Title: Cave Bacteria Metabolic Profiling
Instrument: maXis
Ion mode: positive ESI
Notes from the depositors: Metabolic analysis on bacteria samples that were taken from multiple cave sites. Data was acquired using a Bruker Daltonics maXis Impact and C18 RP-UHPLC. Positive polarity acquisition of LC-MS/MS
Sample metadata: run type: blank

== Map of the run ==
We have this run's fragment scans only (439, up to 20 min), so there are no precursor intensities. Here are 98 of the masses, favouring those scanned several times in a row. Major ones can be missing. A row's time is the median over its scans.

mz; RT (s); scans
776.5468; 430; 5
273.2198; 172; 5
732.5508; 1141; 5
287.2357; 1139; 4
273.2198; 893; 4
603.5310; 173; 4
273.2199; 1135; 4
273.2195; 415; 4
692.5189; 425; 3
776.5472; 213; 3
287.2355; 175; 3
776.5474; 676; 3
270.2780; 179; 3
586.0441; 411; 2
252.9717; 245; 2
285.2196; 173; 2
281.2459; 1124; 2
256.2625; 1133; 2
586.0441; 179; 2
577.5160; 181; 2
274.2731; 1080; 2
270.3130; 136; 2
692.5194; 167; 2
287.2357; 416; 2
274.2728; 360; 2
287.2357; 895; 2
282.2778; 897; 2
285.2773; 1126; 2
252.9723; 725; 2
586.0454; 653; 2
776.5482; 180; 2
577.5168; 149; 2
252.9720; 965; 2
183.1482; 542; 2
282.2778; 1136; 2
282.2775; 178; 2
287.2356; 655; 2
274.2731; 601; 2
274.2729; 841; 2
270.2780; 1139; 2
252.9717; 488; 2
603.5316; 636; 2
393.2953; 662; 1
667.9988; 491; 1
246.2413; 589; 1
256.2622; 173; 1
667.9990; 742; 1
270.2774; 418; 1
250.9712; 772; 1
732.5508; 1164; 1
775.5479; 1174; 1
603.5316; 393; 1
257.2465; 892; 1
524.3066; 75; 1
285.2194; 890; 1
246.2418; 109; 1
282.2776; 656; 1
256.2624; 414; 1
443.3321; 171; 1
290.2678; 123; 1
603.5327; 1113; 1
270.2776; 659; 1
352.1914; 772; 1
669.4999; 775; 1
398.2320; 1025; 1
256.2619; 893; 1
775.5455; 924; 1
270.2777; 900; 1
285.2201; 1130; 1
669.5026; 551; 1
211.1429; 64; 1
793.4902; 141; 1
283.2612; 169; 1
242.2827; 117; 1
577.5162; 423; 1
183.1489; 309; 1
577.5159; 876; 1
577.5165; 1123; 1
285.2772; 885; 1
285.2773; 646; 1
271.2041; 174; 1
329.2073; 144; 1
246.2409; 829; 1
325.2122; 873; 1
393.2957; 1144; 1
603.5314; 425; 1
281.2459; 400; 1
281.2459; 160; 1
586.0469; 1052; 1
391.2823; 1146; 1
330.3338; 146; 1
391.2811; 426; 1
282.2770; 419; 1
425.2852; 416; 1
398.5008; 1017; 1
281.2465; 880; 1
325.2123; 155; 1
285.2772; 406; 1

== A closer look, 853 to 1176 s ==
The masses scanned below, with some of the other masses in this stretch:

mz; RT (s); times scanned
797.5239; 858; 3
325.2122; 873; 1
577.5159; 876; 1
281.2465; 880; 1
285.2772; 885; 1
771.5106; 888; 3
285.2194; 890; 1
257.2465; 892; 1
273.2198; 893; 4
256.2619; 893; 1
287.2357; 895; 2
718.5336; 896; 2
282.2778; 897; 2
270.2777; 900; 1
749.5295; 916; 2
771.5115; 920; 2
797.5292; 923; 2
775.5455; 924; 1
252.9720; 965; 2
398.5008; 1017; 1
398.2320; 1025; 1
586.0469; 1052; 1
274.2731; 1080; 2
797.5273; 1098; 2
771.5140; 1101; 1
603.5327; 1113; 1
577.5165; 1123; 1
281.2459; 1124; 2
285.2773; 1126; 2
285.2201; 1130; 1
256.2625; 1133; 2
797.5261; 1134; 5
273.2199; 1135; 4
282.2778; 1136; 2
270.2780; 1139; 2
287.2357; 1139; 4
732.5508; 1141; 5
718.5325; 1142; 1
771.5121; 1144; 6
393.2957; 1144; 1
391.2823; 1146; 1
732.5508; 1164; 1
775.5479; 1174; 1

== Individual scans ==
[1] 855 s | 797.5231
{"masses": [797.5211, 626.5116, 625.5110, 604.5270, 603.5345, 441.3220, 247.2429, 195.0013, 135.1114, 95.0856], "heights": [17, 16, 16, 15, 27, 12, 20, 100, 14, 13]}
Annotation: Ion formula probably C42H79NaO10P+.
Peaks:
  95.0856 C7H11+
  247.2429 C18H31+

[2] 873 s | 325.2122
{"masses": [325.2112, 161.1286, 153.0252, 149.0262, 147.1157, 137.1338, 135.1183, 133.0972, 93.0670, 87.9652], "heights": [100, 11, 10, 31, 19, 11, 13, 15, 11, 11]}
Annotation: By mass alone: 137.1338 C10H17+, 135.1183 C10H15+.

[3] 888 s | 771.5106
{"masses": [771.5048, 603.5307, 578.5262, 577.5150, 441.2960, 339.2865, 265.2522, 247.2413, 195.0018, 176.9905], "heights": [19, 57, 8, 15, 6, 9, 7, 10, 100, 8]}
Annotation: Likely formula C40H77O10P ([M+Na]+, ion C40H77NaO10P+). Estimated probability 0.91.
Peaks:
  441.2960 C21H46O7P+

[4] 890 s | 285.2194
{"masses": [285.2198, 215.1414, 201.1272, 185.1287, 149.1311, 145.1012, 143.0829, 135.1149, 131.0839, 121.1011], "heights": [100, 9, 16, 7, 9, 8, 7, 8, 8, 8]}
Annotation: Ion formula probably C20H29O+. Estimated probability 0.85.
Peaks:
  121.1011 C9H13+
  131.0839 C10H11+
  145.1012 C11H13+
  149.1311 C11H17+
  201.1272 C14H17O+ (loss of C6H12)
  215.1414 C15H19O+ (loss of C5H10)
  285.2198 C20H29O+ (precursor)

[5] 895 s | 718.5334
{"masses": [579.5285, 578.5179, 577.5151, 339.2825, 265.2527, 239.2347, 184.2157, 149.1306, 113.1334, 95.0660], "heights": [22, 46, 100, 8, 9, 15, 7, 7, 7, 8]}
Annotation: Likely formula C39H76NO8P ([M+H]+, ion C39H77NO8P+). Estimated probability 0.82. Class: Glycerophospholipids.
Peaks:
  113.1334 C8H17+
  239.2347 C16H31O+
  265.2527 C18H33O+

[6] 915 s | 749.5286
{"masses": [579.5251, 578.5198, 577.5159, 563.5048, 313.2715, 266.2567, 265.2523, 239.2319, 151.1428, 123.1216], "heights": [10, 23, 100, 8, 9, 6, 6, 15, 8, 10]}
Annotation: Ion formula probably C40H78O10P+.
Peaks:
  265.2523 C18H33O+
  313.2715 C19H37O3+
  563.5048 C36H67O4+

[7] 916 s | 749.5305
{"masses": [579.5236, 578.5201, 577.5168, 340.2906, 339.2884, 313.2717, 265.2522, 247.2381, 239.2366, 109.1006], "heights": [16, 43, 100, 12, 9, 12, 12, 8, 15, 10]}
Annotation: Likely formula C40H77O10P ([M+H]+, ion C40H78O10P+). Estimated probability 0.97. Class: Glycerophospholipids.
Peaks:
  109.1006 C8H13+
  239.2366 C16H31O+
  265.2522 C18H33O+
  313.2717 C19H37O3+
  339.2884 C21H39O3+

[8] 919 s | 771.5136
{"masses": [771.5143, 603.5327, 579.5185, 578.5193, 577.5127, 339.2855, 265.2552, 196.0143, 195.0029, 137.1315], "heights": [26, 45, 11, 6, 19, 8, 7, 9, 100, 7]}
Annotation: Likely formula C40H77O10P ([M+Na]+, ion C40H77NaO10P+). Estimated probability 0.75.
Peaks:
  195.0029 C3H9NaO6P+
  265.2552 C18H33O+
  339.2855 C19H40NaO3+
  771.5143 C40H77NaO10P+ (precursor)

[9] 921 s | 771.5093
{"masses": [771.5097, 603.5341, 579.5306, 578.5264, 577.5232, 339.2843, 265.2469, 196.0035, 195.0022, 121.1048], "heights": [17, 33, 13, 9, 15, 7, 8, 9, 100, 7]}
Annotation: Ion formula probably C40H77NaO10P+.
Peaks:
  195.0022 C3H9NaO6P+
  771.5097 C40H77NaO10P+ (precursor)

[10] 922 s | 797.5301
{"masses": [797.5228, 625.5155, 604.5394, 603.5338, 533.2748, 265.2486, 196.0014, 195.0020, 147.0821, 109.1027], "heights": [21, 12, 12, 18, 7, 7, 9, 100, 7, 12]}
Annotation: Likely formula C42H79O10P ([M+Na]+, ion C42H79NaO10P+). Estimated probability 0.74. Class: Glycerophospholipids.
Peaks:
  109.1027 C8H13+
  147.0821 C10H11O+
  195.0020 C3H9NaO6P+
  265.2486 C16H34NaO+
  797.5228 C42H79NaO10P+ (precursor)

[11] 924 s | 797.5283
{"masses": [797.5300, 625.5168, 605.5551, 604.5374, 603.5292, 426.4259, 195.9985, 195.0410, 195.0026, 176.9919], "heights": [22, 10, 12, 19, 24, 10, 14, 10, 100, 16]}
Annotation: Ion formula probably C42H79NaO10P+.
Peaks:
  176.9919 C3H7NaO5P+
  195.0026 C3H9NaO6P+
  797.5300 C42H79NaO10P+ (precursor)

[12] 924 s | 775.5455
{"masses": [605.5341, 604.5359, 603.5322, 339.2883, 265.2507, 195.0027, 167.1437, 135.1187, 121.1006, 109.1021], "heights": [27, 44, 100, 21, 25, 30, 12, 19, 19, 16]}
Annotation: Ion formula probably C42H80O10P+.
Peaks:
  109.1021 C8H13+
  121.1006 C9H13+
  135.1187 C10H15+
  167.1437 C11H19O+
  265.2507 C18H33O+
  339.2883 C21H39O3+

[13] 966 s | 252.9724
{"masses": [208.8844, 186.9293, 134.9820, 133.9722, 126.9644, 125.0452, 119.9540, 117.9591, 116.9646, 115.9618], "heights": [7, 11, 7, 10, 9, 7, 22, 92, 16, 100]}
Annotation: Reads as inorganic or metal-containing ion. This scan alone may not settle the call. Estimated probability 0.77.

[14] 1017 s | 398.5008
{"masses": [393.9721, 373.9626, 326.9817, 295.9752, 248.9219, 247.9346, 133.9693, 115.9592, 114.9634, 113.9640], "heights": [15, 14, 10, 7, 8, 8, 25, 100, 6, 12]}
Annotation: Reads as inorganic or metal-containing ion. Estimated probability 0.80.

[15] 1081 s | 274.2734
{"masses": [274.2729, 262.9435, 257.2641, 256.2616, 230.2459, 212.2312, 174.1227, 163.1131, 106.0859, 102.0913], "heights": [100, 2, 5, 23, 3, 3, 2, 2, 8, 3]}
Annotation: Likely formula C16H35NO2 ([M+H]+, ion C16H36NO2+). Estimated probability 0.85.
Peaks:
  102.0913 C5H12NO+
  106.0859 C4H12NO2+
  230.2459 C14H32NO+ (loss of C2H4O)
  256.2616 C16H34NO+ (loss of H2O)
  274.2729 C16H36NO2+ (precursor)
Ranked candidates:
  8% Palmitic acid, CCCCCCCCCCCCCCCC(=O)O as [M+NH4]+
  7% Lauryldiethanolamine, CCCCCCCCCCCCN(CCO)CCO as [M+H]+
  85% none of these

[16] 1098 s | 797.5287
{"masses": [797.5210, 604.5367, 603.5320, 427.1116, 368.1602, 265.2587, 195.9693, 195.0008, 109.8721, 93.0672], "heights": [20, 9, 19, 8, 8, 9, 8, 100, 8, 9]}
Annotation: Ion formula probably C42H79NaO10P+.

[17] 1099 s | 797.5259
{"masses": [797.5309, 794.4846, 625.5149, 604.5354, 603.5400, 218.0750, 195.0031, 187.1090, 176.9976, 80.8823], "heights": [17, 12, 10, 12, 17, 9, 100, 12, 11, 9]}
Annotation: Ion formula probably C42H79NaO10P+.
Peaks:
  187.1090 C11H16NaO+
  603.5400 C39H71O4+
  797.5309 C42H79NaO10P+ (precursor)

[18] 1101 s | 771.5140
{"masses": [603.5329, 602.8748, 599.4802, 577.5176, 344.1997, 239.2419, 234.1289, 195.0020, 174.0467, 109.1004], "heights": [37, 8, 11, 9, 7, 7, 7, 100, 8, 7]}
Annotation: Ion formula probably C40H77NaO10P+.
Peaks:
  195.0020 C3H9NaO6P+

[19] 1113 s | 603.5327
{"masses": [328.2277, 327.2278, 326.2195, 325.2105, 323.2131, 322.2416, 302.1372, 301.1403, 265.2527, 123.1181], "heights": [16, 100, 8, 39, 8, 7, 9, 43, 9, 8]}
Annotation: By mass alone: 123.1181 C9H15+. Tentative formulas, best first: C34H71N2O6+, score 0.13.

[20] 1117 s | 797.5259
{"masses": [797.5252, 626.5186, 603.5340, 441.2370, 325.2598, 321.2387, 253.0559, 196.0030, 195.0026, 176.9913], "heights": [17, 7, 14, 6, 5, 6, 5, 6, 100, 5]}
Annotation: Ion formula probably C42H79NaO10P+.
Peaks:
  176.9913 C3H7NaO5P+
  195.0026 C3H9NaO6P+
  321.2387 C18H34NaO3+
  797.5252 C42H79NaO10P+ (precursor)

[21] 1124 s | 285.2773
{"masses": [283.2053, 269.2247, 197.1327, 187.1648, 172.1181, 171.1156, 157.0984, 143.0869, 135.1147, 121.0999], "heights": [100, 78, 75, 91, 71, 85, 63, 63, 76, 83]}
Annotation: Ion formula probably C18H37O2+. This scan alone may not settle the call. Much of the strong signal is not assigned to this ion.

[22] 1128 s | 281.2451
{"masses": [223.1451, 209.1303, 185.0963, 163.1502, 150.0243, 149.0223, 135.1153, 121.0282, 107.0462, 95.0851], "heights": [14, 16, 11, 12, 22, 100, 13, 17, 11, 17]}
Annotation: Unassigned.

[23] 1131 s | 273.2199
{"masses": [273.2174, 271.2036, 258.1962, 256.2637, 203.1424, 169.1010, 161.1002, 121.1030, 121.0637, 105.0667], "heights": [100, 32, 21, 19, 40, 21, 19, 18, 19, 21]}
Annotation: Tentative formulas, best first: C19H29O+, score 0.52. If C19H29O+: assigned ions: 203.1424 C14H19O+, 121.1030 C9H13+, 121.0637 C8H9O+.

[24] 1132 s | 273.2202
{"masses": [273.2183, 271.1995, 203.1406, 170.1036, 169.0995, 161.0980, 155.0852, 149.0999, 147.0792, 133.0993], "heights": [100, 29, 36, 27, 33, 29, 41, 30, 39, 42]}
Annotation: Ion formula probably C19H29O+. Much of the strong signal is not assigned to this ion.

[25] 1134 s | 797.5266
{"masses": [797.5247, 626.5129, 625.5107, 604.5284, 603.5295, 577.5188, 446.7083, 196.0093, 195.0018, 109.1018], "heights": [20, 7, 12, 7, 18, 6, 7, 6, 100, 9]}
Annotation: Ion formula probably C42H79NaO10P+.
Peaks:
  109.1018 C8H13+
  797.5247 C42H79NaO10P+ (precursor)

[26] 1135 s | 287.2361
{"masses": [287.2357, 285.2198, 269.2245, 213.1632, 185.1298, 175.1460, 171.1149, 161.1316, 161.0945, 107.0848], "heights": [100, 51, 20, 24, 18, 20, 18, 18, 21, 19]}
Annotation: The ion is C20H31O+. Estimated probability 1.00.
Peaks:
  107.0848 C8H11+
  161.0945 C11H13O+
  161.1316 C12H17+
  213.1632 C16H21+ (loss of C4H10O)
  269.2245 C20H29+ (loss of H2O)
  287.2357 C20H31O+ (precursor)

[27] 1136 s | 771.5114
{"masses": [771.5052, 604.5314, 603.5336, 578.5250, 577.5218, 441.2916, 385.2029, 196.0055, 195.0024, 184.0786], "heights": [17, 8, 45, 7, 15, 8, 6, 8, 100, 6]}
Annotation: Ion formula probably C40H77NaO10P+.
Peaks:
  195.0024 C3H9NaO6P+

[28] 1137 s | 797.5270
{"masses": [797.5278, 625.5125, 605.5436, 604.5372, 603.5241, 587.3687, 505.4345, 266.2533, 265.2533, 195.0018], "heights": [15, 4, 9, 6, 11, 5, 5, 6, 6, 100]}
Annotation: Likely formula C42H79O10P ([M+Na]+, ion C42H79NaO10P+). Estimated probability 0.77. Class: Glycerophospholipids.

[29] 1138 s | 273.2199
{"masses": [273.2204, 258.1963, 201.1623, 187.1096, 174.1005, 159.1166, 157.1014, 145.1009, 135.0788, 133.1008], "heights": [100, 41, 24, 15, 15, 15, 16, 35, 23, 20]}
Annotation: Ion formula probably C19H29O+. Estimated probability 0.85.
Peaks:
  133.1008 C10H13+
  135.0788 C9H11O+
  145.1009 C11H13+
  157.1014 C12H13+
  159.1166 C12H15+
  201.1623 C15H21+ (loss of C4H8O)
  273.2204 C19H29O+ (precursor)

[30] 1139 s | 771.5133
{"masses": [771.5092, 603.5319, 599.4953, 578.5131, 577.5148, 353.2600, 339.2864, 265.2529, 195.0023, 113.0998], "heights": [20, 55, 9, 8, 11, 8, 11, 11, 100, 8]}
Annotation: Ion formula probably C40H77NaO10P+.
Peaks:
  195.0023 C3H9NaO6P+
  771.5092 C40H77NaO10P+ (precursor)

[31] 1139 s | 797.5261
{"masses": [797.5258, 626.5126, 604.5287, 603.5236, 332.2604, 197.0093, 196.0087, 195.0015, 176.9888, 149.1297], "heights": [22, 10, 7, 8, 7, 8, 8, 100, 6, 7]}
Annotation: Ion formula probably C42H79NaO10P+.
Peaks:
  197.0093 C8H5O6+
  797.5258 C42H79NaO10P+ (precursor)

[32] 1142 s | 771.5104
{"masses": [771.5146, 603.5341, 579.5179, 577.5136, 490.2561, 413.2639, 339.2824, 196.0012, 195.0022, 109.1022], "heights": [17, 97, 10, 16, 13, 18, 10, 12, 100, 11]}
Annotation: Ion formula probably C40H77NaO10P+.
Peaks:
  109.1022 C8H13+
  195.0022 C3H9NaO6P+
  771.5146 C40H77NaO10P+ (precursor)

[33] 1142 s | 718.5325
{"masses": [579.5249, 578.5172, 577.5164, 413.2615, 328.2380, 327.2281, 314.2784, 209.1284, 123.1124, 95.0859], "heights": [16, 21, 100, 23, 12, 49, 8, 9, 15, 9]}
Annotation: Likely formula C39H76NO8P ([M+H]+, ion C39H77NO8P+). Estimated probability 0.74. Class: Glycerophospholipids.
Peaks:
  95.0859 C7H11+
  209.1284 C9H22O3P+
  327.2281 C15H36O5P+
  577.5164 C37H69O4+

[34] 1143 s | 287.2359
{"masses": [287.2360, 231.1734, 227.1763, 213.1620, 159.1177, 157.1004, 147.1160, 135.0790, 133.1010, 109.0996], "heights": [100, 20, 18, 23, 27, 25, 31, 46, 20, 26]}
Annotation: Ion formula probably C20H31O+. Estimated probability 0.80.
Peaks:
  109.0996 C8H13+
  133.1010 C10H13+
  135.0790 C9H11O+
  147.1160 C11H15+
  157.1004 C12H13+
  159.1177 C12H15+
  213.1620 C16H21+ (loss of C4H10O)
  231.1734 C16H23O+ (loss of C4H8)
  287.2360 C20H31O+ (precursor)

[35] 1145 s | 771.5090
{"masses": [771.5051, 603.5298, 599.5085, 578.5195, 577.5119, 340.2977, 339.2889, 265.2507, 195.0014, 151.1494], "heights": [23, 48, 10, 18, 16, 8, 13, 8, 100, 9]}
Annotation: Ion formula probably C40H77NaO10P+. Estimated probability 0.57.
Peaks:
  151.1494 C11H19+

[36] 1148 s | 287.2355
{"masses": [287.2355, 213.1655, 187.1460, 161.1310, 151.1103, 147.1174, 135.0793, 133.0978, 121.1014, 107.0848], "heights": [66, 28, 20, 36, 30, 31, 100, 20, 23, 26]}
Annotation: Ion formula probably C20H31O+. Estimated probability 0.57.
Peaks:
  107.0848 C8H11+
  121.1014 C9H13+
  135.0793 C9H11O+
  147.1174 C11H15+
  151.1103 C10H15O+
  161.1310 C12H17+
  213.1655 C16H21+ (loss of C4H10O)
  287.2355 C20H31O+ (precursor)

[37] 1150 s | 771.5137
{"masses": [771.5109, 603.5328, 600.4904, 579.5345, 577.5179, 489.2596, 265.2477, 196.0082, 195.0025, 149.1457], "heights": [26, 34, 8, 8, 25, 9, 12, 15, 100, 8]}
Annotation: Ion formula probably C40H77NaO10P+.
Peaks:
  195.0025 C3H9NaO6P+
  265.2477 C16H34NaO+
  771.5109 C40H77NaO10P+ (precursor)

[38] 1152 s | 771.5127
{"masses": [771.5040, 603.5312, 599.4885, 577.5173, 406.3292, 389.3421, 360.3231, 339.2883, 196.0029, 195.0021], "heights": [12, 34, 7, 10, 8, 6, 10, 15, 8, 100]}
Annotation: Ion formula probably C40H77NaO10P+.
Peaks:
  195.0021 C3H9NaO6P+

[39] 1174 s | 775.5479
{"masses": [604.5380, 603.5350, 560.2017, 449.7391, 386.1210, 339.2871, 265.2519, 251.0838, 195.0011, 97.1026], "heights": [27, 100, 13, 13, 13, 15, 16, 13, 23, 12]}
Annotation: Ion formula probably C42H80O10P+.
Peaks:
  97.1026 C7H13+
  265.2519 C18H33O+
  339.2871 C21H39O3+
  603.5350 C39H71O4+

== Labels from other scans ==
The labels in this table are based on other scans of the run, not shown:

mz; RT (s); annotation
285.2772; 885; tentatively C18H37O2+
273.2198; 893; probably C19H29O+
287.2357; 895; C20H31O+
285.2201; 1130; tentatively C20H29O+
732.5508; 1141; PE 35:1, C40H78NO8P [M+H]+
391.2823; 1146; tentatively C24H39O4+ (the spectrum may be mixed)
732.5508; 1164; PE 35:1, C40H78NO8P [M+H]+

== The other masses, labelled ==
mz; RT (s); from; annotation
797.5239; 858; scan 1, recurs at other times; tentatively C42H79NaO10P+ (perhaps background, or a peak's tail)
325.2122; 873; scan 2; unassigned
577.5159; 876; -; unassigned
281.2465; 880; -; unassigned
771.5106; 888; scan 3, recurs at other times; probably C40H77O10P [M+Na]+ (perhaps background, or a peak's tail)
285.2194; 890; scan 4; tentatively C20H29O+
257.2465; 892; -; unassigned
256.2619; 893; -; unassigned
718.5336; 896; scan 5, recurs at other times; probably C39H76NO8P [M+H]+ (perhaps background, or a peak's tail)
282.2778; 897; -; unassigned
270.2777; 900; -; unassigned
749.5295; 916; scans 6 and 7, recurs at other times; probably C40H77O10P [M+H]+ (perhaps background, or a peak's tail)
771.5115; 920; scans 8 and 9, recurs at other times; probably C40H77O10P [M+Na]+ (perhaps background, or a peak's tail)
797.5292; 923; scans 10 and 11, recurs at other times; probably C42H79O10P [M+Na]+ (perhaps background, or a peak's tail)
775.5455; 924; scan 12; tentatively C42H80O10P+
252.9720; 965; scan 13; probably an inorganic or metal-containing ion
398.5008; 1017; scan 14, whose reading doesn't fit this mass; unassigned
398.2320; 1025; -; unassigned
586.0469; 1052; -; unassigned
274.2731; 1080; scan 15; probably C16H35NO2 [M+H]+
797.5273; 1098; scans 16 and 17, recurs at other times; tentatively C42H79NaO10P+ (perhaps background, or a peak's tail)
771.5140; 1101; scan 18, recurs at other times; tentatively C40H77NaO10P+ (perhaps background, or a peak's tail)
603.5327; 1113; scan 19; unassigned
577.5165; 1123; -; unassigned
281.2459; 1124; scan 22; unassigned
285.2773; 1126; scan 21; tentatively C18H37O2+ (the spectrum may be mixed)
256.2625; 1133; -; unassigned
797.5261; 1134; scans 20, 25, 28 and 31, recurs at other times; probably C42H79O10P [M+Na]+ (perhaps background, or a peak's tail)
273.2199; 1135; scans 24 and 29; tentatively C19H29O+ (the spectrum may be mixed)
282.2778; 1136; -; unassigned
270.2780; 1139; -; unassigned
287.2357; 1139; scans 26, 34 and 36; C20H31O+
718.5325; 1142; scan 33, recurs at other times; probably C39H76NO8P [M+H]+ (perhaps background, or a peak's tail)
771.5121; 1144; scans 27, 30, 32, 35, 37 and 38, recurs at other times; tentatively C40H77NaO10P+ (perhaps background, or a peak's tail)
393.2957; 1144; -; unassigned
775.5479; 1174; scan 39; tentatively C42H80O10P+